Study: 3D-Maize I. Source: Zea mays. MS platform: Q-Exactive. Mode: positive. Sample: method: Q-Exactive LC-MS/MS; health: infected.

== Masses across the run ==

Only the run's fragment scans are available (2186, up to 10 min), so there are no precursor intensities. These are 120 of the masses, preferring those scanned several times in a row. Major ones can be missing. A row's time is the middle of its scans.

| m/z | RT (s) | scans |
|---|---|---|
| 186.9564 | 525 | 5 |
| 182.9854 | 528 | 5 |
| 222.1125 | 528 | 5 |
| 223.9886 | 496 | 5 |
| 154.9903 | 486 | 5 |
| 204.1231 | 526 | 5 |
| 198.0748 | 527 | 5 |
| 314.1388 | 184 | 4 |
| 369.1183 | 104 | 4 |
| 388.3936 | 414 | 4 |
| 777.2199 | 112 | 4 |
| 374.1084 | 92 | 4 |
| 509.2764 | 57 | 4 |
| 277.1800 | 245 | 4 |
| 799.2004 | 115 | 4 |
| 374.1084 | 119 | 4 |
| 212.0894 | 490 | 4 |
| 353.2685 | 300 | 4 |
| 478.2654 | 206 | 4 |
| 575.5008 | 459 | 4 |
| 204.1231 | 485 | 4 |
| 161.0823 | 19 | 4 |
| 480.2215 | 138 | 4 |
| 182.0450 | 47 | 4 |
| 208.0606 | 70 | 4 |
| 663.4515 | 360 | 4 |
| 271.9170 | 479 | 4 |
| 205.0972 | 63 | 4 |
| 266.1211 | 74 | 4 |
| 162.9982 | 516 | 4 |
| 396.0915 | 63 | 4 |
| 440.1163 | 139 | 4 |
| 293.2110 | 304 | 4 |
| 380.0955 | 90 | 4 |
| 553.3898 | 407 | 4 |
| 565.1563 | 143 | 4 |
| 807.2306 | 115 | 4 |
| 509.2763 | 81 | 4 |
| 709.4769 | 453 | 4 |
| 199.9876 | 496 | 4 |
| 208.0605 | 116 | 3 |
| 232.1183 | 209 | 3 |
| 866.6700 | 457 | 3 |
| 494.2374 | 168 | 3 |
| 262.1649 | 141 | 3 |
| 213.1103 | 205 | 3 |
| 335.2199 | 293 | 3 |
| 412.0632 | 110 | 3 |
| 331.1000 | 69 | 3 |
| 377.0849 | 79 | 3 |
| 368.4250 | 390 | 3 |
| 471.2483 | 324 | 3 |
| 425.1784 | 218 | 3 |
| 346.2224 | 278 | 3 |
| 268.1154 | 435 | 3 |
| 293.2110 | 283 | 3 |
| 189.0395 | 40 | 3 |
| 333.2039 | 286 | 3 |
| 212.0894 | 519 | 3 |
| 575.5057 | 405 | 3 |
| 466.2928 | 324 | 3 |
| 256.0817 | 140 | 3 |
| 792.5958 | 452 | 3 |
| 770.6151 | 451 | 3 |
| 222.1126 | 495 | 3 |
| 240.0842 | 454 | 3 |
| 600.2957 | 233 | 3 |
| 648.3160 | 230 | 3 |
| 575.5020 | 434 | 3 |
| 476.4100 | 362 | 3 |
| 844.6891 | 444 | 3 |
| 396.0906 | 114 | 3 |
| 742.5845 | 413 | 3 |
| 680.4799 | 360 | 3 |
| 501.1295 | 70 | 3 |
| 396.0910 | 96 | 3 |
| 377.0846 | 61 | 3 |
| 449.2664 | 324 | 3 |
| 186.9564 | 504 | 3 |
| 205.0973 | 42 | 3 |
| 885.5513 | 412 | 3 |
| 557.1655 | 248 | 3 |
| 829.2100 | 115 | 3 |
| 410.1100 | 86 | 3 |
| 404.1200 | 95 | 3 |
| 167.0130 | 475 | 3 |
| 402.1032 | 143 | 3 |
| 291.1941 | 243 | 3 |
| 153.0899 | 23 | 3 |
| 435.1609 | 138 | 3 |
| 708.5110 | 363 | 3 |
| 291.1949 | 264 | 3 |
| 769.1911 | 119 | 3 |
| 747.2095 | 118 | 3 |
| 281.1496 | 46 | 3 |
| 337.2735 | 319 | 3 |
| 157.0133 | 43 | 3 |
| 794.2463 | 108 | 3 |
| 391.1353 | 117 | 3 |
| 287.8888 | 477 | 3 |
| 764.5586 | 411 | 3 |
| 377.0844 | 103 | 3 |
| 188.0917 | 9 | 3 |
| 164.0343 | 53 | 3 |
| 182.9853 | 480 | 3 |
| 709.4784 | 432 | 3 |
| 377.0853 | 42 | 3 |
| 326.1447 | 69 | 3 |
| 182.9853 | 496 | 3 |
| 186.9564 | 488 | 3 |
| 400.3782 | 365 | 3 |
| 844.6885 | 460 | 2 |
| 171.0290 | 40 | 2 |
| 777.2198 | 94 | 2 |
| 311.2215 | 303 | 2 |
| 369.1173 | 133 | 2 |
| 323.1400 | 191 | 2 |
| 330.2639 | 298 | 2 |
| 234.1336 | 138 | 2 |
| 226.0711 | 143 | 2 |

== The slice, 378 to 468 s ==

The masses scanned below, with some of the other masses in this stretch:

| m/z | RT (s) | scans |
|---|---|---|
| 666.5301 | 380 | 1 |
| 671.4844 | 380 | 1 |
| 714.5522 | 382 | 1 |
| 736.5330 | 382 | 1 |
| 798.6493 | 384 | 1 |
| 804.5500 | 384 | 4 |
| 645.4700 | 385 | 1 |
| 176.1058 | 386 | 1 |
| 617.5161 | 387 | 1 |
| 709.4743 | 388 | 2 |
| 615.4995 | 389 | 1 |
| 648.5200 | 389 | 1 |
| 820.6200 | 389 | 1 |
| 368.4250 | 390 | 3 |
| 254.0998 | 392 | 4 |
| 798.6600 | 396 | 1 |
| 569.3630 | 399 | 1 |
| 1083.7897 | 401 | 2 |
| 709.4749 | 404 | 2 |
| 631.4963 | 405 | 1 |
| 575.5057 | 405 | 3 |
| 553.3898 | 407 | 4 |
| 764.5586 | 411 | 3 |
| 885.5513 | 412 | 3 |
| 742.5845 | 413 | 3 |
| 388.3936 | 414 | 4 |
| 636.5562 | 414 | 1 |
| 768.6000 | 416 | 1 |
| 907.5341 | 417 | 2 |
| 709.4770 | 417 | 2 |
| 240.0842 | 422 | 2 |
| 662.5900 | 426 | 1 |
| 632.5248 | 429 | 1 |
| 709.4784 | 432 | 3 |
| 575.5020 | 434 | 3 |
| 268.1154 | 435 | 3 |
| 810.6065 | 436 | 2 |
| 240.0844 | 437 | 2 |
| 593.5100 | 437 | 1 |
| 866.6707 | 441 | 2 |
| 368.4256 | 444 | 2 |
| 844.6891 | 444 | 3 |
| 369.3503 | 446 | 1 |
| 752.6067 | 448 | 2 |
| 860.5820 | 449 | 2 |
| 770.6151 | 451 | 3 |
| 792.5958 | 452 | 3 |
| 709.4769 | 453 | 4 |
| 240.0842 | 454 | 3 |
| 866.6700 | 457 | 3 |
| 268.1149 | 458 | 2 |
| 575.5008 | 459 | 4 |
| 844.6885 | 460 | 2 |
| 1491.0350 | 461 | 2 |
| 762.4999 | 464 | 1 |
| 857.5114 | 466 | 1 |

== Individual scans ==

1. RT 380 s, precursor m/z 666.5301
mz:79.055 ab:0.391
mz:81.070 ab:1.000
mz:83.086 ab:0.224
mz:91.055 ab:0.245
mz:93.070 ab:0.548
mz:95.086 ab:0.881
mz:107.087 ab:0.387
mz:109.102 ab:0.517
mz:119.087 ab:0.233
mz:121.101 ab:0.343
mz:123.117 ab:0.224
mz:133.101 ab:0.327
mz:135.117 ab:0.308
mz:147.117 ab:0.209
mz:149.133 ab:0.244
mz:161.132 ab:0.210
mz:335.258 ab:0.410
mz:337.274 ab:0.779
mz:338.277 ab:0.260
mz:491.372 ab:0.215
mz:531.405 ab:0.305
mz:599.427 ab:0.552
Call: Best ion formula, uncertain: C39H72NO7+.
Peak assignments: 79.055: C6H7+; 81.070: C6H9+; 83.086: C6H11+; 91.055: C7H7+; 93.070: C7H9+; 95.086: C7H11+; 109.102: C8H13+; 121.101: C9H13+; 123.117: C9H15+; 133.101: C10H13+; 135.117: C10H15+; 147.117: C11H15+; 149.133: C11H17+; 161.132: C12H17+; 335.258: C21H35O3+; 337.274: C21H37O3+; 491.372: C30H51O5+ loss of C9H21NO2

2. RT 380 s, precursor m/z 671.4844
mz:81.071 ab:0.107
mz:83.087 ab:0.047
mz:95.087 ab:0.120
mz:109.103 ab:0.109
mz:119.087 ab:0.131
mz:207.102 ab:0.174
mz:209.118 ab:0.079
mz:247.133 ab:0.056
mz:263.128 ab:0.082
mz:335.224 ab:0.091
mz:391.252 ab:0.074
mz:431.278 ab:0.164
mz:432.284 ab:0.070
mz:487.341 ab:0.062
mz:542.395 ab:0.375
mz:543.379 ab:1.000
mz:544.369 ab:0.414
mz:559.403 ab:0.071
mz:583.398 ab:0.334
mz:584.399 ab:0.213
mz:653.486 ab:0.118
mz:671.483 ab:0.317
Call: Best ion formula, uncertain: C39H68NaO7+. A better scan would help confirm this.

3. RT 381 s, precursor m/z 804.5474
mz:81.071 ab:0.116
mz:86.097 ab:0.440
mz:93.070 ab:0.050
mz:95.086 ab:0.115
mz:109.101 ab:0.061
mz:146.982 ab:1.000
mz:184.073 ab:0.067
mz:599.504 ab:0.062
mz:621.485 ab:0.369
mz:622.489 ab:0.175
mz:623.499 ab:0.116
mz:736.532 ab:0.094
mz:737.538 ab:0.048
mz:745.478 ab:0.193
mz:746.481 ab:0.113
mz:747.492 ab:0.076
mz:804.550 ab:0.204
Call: A weak lead: PC 36:4, C44H80NO8P, [M+Na]+.
Peak assignments: 81.071: C6H9+; 86.097: C5H12N+; 93.070: C7H9+; 95.086: C7H11+; 109.101: C8H13+; 146.982: C2H5NaO4P+; 736.532: C42H75NO7P+ loss of C2H5NaO; 745.478: C41H71NaO8P+ loss of C3H9N; 804.550: precursor

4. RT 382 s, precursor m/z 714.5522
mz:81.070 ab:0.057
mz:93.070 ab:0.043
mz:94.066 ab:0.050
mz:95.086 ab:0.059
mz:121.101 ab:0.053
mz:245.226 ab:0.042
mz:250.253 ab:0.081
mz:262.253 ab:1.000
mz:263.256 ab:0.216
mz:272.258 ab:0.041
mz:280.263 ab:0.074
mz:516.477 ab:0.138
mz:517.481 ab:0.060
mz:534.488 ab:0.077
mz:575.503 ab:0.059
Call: A weak lead: HexCer 34:2;O3, C40H75NO9, [M+H]+.
Peak assignments: 81.070: C6H9+; 93.070: C7H9+; 94.066: C6H8N+; 95.086: C7H11+; 121.101: C9H13+; 245.226: C18H29+; 250.253: C17H32N+; 262.253: C18H32N+; 272.258: C16H34NO2+; 280.263: C18H34NO+; 516.477: C34H62NO2+ loss of C6H14O7; 534.488: C34H64NO3+ loss of C6H12O6; 575.503: C37H67O4+ loss of C3H9NO5

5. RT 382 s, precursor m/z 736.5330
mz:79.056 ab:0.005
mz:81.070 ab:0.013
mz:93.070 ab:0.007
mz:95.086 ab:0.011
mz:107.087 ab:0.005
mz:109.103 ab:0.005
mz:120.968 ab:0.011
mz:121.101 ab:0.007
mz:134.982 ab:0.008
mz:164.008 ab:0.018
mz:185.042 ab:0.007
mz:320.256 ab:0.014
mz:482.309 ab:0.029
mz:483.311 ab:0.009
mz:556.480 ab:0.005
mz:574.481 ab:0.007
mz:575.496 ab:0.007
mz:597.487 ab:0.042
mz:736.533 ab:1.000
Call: Appears at about the same time as scan 4, and the two masses fit one molecule, C40H75NO9, as [M+H]+ there and [M+Na]+ here. The ion is then C40H75NNaO9+.
Peak assignments: 81.070: C6H9+; 93.070: C7H9+; 95.086: C7H11+; 121.101: C9H13+; 164.008: C6H5NaO4+•; 185.042: C6H10NaO5+; 320.256: C18H35NNaO2+; 482.309: C24H45NNaO7+; 574.481: C34H65NNaO4+ loss of C6H10O5; 736.533: precursor

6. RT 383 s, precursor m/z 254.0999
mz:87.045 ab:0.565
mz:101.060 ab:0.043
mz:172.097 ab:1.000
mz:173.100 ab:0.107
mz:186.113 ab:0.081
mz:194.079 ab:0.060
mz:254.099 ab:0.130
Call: Tentatively 2-[acetyl(2-acetyloxyethyl)amino]ethyl acetate, CC(=O)OCCN(CCOC(C)=O)C(C)=O (C10H17NO5, [M+Na]+). Likely class: Carboxylic acids and derivatives.
Possible structures for C10H17NO5 [M+Na]+ (probability): 2-[acetyl(2-acetyloxyethyl)amino]ethyl acetate, CC(=O)OCCN(CCOC(C)=O)C(C)=O (0.65); other (0.35)
Peak assignments: 87.045: C4H7O2+ loss of C6H10NNaO3; 101.060: C5H9O2+ loss of C5H8NNaO3; 172.097: C8H14NO3+ loss of C2H3NaO2; 186.113: C9H16NO3+ loss of CHNaO2; 194.079: C8H13NNaO3+ loss of C2H4O2; 254.099: precursor

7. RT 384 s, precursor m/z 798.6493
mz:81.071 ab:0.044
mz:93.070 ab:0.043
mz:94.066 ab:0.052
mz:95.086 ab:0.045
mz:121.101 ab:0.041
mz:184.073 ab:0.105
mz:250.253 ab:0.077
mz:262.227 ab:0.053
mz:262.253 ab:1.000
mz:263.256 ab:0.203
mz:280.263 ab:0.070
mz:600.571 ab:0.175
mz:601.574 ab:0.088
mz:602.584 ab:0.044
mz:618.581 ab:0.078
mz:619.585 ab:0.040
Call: A weak lead: HexCer 40:2;O3, C46H87NO9, [M+H]+.
Peak assignments: 93.070: C7H9+; 94.066: C6H8N+; 95.086: C7H11+; 121.101: C9H13+; 250.253: C17H32N+; 262.253: C18H32N+; 280.263: C18H34NO+; 600.571: C40H74NO2+ loss of C6H14O7; 601.574: C44H73+; 618.581: C40H76NO3+ loss of C6H12O6; 619.585: C44H75O+

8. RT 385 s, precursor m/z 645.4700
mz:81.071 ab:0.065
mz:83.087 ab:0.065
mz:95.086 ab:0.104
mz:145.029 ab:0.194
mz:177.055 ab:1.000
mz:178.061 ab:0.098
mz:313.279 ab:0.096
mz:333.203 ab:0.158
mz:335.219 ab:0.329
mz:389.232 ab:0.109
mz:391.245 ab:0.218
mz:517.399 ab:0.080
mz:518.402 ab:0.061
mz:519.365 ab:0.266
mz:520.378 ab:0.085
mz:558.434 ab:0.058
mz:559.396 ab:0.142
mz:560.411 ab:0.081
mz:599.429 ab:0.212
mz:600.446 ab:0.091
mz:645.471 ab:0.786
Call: Best ion formula, uncertain: C39H65O7+. A better scan would help confirm this.
Possible structures (probability): COc1cc(C=CC(=O)OCCCCCCCCCCCCCCCCCCCCCCCCCC(=O)OCC(O)CO)ccc1O as [M+H-H2O]+ (0.20); COc1cc(C=CC(=O)OCC2COC(=O)CCCCCCCCCCCCCCCCCCCCCCCCCO2)ccc1O as [M+H]+ (in silico) (0.08); other (0.72)
Peak assignments: 95.086: C7H11+; 145.029: C9H5O2+; 177.055: C10H9O3+; 389.232: C23H33O5+; 645.471: precursor

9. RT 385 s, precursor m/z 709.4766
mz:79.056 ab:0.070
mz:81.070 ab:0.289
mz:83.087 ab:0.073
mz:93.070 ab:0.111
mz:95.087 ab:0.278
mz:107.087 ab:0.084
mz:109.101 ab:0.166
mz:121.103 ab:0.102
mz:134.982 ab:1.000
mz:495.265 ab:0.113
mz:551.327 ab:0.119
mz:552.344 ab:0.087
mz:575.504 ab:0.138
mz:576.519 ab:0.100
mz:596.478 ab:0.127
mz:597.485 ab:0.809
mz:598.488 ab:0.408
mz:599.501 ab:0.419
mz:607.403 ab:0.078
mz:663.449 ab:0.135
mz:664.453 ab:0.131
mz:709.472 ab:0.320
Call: C38H71NaO8P+; most likely C38H71O8P as [M+Na]+. No structure assigned. Likely class: Glycerophospholipids.
Peak assignments: 81.070: C6H9+; 93.070: C7H9+; 109.101: C8H13+; 134.982: CH5NaO4P+; 599.501: C37H68NaO4+ loss of CH3O4P; 709.472: precursor

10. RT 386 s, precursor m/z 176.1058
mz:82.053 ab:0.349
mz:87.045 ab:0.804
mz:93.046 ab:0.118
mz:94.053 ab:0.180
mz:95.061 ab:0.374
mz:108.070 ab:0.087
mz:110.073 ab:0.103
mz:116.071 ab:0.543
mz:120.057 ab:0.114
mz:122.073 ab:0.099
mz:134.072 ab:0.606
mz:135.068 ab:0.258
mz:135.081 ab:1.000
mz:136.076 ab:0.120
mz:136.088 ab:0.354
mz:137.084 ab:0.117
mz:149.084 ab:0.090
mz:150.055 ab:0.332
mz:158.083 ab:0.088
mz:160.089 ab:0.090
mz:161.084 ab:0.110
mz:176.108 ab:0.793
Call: Best ion formula, uncertain: C11H14NO+.

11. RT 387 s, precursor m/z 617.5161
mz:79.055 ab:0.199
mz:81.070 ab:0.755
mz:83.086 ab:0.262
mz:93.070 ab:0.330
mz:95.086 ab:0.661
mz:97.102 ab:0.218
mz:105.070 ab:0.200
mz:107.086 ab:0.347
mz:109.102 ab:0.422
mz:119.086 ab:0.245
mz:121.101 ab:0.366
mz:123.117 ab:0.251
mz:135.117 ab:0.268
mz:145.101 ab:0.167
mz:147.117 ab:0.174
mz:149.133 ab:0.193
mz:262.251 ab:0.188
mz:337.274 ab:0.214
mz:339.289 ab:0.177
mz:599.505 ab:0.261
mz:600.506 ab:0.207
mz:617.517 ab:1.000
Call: Best ion formula, uncertain: C39H69O5+.
Peak assignments: 79.055: C6H7+; 81.070: C6H9+; 83.086: C6H11+; 93.070: C7H9+; 95.086: C7H11+; 97.102: C7H13+; 105.070: C8H9+; 107.086: C8H11+; 109.102: C8H13+; 119.086: C9H11+; 121.101: C9H13+; 123.117: C9H15+; 135.117: C10H15+; 145.101: C11H13+; 147.117: C11H15+; 149.133: C11H17+; 337.274: C21H37O3+; 339.289: C21H39O3+; 599.505: C39H67O4+ loss of H2O; 617.517: precursor

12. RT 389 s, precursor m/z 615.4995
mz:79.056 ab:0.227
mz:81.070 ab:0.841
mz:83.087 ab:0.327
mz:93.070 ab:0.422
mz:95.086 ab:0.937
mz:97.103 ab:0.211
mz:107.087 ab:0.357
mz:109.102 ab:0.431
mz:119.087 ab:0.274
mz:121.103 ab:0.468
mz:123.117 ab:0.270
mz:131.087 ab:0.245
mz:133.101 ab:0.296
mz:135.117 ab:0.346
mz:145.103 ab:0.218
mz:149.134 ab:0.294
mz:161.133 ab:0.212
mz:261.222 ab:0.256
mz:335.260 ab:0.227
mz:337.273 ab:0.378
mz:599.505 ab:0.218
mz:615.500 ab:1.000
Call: C39H67O5+; most likely C39H66O5 as [M+H]+. No structure assigned.

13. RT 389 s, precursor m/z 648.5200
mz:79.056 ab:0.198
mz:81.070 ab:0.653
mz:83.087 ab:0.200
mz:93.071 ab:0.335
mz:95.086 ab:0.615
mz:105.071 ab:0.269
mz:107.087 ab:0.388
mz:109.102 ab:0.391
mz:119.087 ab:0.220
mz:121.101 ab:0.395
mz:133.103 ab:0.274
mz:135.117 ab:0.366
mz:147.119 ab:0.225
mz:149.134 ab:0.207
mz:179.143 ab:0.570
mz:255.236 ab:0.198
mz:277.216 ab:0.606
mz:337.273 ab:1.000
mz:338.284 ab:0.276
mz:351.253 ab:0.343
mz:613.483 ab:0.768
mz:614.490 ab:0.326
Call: Ion formula C39H70NO6+; adduct and structure open.
Peak assignments: 81.070: C6H9+; 93.071: C7H9+; 95.086: C7H11+; 109.102: C8H13+; 121.101: C9H13+; 135.117: C10H15+; 179.143: C12H19O+; 277.216: C18H29O2+; 337.273: C21H37O3+; 338.284: C24H36N+; 351.253: C21H35O4+; 613.483: C39H65O5+ loss of H2O + NH3; 614.490: C39H66O5+•

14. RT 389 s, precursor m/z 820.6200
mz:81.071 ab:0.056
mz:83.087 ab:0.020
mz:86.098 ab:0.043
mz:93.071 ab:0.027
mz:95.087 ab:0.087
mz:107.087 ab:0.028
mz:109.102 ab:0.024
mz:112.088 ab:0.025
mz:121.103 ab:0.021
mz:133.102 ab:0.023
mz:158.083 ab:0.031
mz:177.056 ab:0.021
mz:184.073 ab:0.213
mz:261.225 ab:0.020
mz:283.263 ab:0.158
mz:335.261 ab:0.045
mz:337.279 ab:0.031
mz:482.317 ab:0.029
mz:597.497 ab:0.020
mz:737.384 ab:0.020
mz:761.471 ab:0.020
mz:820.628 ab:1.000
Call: Level 3: PC O-40:6 | C48H86NO7P | [M+H]+.
Peak assignments: 83.087: C6H11+; 86.098: C5H12N+; 93.071: C7H9+; 107.087: C8H11+; 109.102: C8H13+; 133.102: C10H13+; 184.073: C5H15NO4P+; 283.263: C18H35O2+; 335.261: C24H33N+•; 482.317: C27H47O5P+•; 820.628: precursor

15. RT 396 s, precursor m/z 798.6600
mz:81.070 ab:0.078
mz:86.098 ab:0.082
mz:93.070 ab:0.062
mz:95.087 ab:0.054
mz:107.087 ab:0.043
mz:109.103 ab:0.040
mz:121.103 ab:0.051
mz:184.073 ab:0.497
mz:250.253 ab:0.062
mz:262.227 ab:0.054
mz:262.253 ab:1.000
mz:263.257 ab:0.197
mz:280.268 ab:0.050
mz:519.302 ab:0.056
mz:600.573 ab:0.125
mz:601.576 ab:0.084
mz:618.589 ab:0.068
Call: Low-mass fragments fit 93.070 C7H9+, 81.070 C6H9+. Formula: undetermined. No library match.

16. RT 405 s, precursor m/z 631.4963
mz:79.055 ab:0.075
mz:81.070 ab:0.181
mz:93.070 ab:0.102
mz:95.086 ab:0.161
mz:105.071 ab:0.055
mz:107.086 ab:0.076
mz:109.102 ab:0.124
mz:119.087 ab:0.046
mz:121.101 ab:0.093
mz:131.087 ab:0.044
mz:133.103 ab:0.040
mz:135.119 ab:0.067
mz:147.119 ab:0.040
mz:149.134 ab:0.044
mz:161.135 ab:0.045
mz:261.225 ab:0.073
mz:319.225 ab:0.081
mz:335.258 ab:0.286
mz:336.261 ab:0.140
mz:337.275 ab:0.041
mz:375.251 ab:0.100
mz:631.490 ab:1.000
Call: Low-mass fragments fit 121.101 C9H13+, 109.102 C8H13+, 107.086 C8H11+, 95.086 C7H11+, 93.070 C7H9+, 81.070 C6H9+, 79.055 C6H7+. Formula: undetermined. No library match.

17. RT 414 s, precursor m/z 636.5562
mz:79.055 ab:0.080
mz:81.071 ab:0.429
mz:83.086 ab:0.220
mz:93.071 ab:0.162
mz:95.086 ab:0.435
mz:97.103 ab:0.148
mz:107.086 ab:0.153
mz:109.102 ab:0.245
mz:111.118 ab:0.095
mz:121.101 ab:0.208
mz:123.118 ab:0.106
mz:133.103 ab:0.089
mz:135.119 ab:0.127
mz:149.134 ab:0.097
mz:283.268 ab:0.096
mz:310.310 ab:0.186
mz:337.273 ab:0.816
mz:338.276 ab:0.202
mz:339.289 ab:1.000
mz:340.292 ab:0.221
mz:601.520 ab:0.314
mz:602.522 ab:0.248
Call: DG 18:1_18:2, C39H70O5, [M+NH4]+; diacylglycerol by its class-specific fragments.
Peak assignments: 79.055: C6H7+; 81.071: C6H9+; 83.086: C6H11+; 93.071: C7H9+; 95.086: C7H11+; 107.086: C8H11+; 109.102: C8H13+; 111.118: C8H15+; 121.101: C9H13+; 310.310: C20H40NO+; 337.273: C21H37O3+; 339.289: C21H39O3+; 601.520: C39H69O4+ loss of H2O + NH3

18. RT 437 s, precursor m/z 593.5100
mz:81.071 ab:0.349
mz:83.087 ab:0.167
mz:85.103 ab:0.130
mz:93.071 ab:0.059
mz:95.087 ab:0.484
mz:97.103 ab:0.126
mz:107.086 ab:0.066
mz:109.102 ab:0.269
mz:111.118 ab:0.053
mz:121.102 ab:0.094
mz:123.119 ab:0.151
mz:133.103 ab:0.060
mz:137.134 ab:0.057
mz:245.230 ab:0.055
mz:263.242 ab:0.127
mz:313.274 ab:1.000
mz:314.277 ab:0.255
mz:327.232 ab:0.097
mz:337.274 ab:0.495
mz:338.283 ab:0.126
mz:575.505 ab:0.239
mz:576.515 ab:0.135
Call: Low-mass fragments fit 109.102 C8H13+, 107.086 C8H11+, 81.071 C6H9+. Formula: undetermined. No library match.

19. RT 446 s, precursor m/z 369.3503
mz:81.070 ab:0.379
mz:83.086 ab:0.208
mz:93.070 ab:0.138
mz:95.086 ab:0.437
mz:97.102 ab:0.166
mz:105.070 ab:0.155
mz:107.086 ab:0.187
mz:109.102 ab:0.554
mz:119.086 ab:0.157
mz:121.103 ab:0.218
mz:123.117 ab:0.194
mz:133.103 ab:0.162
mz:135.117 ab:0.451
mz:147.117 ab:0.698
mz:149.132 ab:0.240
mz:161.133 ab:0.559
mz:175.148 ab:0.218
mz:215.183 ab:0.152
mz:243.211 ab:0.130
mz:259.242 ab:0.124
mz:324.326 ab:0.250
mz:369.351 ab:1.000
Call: Ion formula C27H45+; adduct and structure open. Likely class: Steroids and steroid derivatives.
Peak assignments: 81.070: C6H9+; 83.086: C6H11+; 93.070: C7H9+; 95.086: C7H11+; 97.102: C7H13+; 105.070: C8H9+; 107.086: C8H11+; 109.102: C8H13+; 119.086: C9H11+; 123.117: C9H15+; 135.117: C10H15+; 147.117: C11H15+; 149.132: C11H17+; 161.133: C12H17+; 175.148: C13H19+ loss of C14H26; 243.211: C18H27+ loss of C9H18; 259.242: C19H31+ loss of C8H14; 369.351: precursor

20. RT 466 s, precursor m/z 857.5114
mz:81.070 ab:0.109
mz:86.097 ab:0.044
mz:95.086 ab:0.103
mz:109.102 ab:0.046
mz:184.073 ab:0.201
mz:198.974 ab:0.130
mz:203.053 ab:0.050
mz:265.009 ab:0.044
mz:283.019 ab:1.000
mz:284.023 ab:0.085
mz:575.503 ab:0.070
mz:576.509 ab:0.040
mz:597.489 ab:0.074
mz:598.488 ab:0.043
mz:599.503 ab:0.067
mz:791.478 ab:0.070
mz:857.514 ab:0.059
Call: C43H79NaO13P+; most likely C43H79O13P as [M+Na]+. No structure assigned. Likely class: Glycerophospholipids.
Peak assignments: 81.070: C6H9+; 95.086: C7H11+; 109.102: C8H13+; 203.053: C6H12NaO6+; 265.009: C6H11NaO8P+; 283.019: C6H13NaO9P+; 857.514: precursor

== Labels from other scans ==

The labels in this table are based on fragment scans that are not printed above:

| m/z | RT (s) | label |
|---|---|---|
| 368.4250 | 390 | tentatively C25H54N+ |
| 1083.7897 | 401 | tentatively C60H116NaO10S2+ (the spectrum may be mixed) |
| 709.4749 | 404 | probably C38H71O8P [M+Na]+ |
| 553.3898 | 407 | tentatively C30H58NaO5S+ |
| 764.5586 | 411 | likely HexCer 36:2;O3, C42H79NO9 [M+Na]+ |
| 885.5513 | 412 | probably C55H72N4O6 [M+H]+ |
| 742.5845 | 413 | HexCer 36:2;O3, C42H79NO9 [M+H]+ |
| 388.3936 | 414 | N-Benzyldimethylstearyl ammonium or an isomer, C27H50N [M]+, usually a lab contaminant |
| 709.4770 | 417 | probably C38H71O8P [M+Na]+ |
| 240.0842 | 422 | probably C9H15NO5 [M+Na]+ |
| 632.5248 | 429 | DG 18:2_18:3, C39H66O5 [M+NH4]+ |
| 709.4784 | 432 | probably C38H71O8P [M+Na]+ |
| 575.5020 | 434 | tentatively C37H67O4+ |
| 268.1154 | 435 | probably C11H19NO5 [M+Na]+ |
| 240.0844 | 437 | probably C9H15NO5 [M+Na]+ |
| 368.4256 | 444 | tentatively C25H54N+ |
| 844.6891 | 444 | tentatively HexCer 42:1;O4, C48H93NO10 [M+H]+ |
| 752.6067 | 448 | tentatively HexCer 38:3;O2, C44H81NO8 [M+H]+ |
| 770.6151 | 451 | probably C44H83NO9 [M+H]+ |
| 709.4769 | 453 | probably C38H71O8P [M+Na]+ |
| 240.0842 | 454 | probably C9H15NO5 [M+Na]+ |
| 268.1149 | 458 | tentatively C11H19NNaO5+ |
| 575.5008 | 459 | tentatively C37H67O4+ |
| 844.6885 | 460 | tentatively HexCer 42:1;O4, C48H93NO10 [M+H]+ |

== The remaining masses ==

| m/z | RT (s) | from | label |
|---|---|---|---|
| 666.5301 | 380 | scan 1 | tentatively C39H72NO7+ |
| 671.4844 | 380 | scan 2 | tentatively C39H68NaO7+ |
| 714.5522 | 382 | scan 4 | tentatively HexCer 34:2;O3, C40H75NO9 [M+H]+ |
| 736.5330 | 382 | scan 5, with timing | probably [M+Na]+ of the molecule that gives 714.5522 (tentatively HexCer 34:2;O3) |
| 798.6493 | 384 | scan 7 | tentatively HexCer 40:2;O3, C46H87NO9 [M+H]+ |
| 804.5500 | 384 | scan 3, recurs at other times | tentatively PC 36:4, C44H80NO8P [M+Na]+ (perhaps background, or a peak's tail) |
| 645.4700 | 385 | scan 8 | tentatively C39H65O7+ |
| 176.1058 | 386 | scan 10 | tentatively C11H14NO+ |
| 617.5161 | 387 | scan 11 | tentatively C39H69O5+ |
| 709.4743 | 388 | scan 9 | probably C38H71O8P [M+Na]+ |
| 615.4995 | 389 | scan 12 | probably C39H66O5 [M+H]+ |
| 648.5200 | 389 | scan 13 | C39H70NO6+ |
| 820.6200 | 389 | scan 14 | PC O-40:6, C48H86NO7P [M+H]+ |
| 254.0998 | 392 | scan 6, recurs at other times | tentatively 2-[acetyl(2-acetyloxyethyl)amino]ethyl acetate, C10H17NO5 [M+Na]+, usually a lab contaminant (perhaps background, or a peak's tail) |
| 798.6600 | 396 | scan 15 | unknown |
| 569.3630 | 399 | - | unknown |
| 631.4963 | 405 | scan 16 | unknown |
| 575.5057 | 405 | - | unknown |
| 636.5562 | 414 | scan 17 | DG 18:1_18:2, C39H70O5 [M+NH4]+ |
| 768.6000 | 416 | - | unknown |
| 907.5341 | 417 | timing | probably [M+Na]+ of the molecule that gives 885.5513 (C55H72N4O6) |
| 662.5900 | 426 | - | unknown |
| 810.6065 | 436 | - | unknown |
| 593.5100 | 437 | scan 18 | unknown |
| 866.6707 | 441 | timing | probably [M+Na]+ of the molecule that gives 844.6891 (tentatively HexCer 42:1;O4) |
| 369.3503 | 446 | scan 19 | C27H45+ |
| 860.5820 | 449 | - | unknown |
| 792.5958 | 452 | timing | probably [M+Na]+ of the molecule that gives 770.6151 (C44H83NO9) |
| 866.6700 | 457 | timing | probably [M+Na]+ of the molecule that gives 844.6885 (tentatively HexCer 42:1;O4) |
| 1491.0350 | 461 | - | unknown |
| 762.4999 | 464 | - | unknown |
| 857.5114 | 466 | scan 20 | probably C43H79O13P [M+Na]+ |

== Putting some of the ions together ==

- At 382 s, 2 masses probably come from one molecule, tentatively HexCer 34:2;O3 (C40H75NO9): 714.5522 [M+H]+ and 736.5330 [M+Na]+.
- At 412 s, 2 masses probably come from one molecule, C55H72N4O6: 885.5513 [M+H]+ and 907.5341 [M+Na]+.
- At 444 s, 2 masses probably come from one molecule, tentatively HexCer 42:1;O4 (C48H93NO10): 844.6891 [M+H]+ and 866.6707 [M+Na]+.
- At 451 s, 2 masses probably come from one molecule, C44H83NO9: 770.6151 [M+H]+ and 792.5958 [M+Na]+.
- At 460 s, 2 masses probably come from one molecule, tentatively HexCer 42:1;O4 (C48H93NO10): 844.6885 [M+H]+ and 866.6700 [M+Na]+.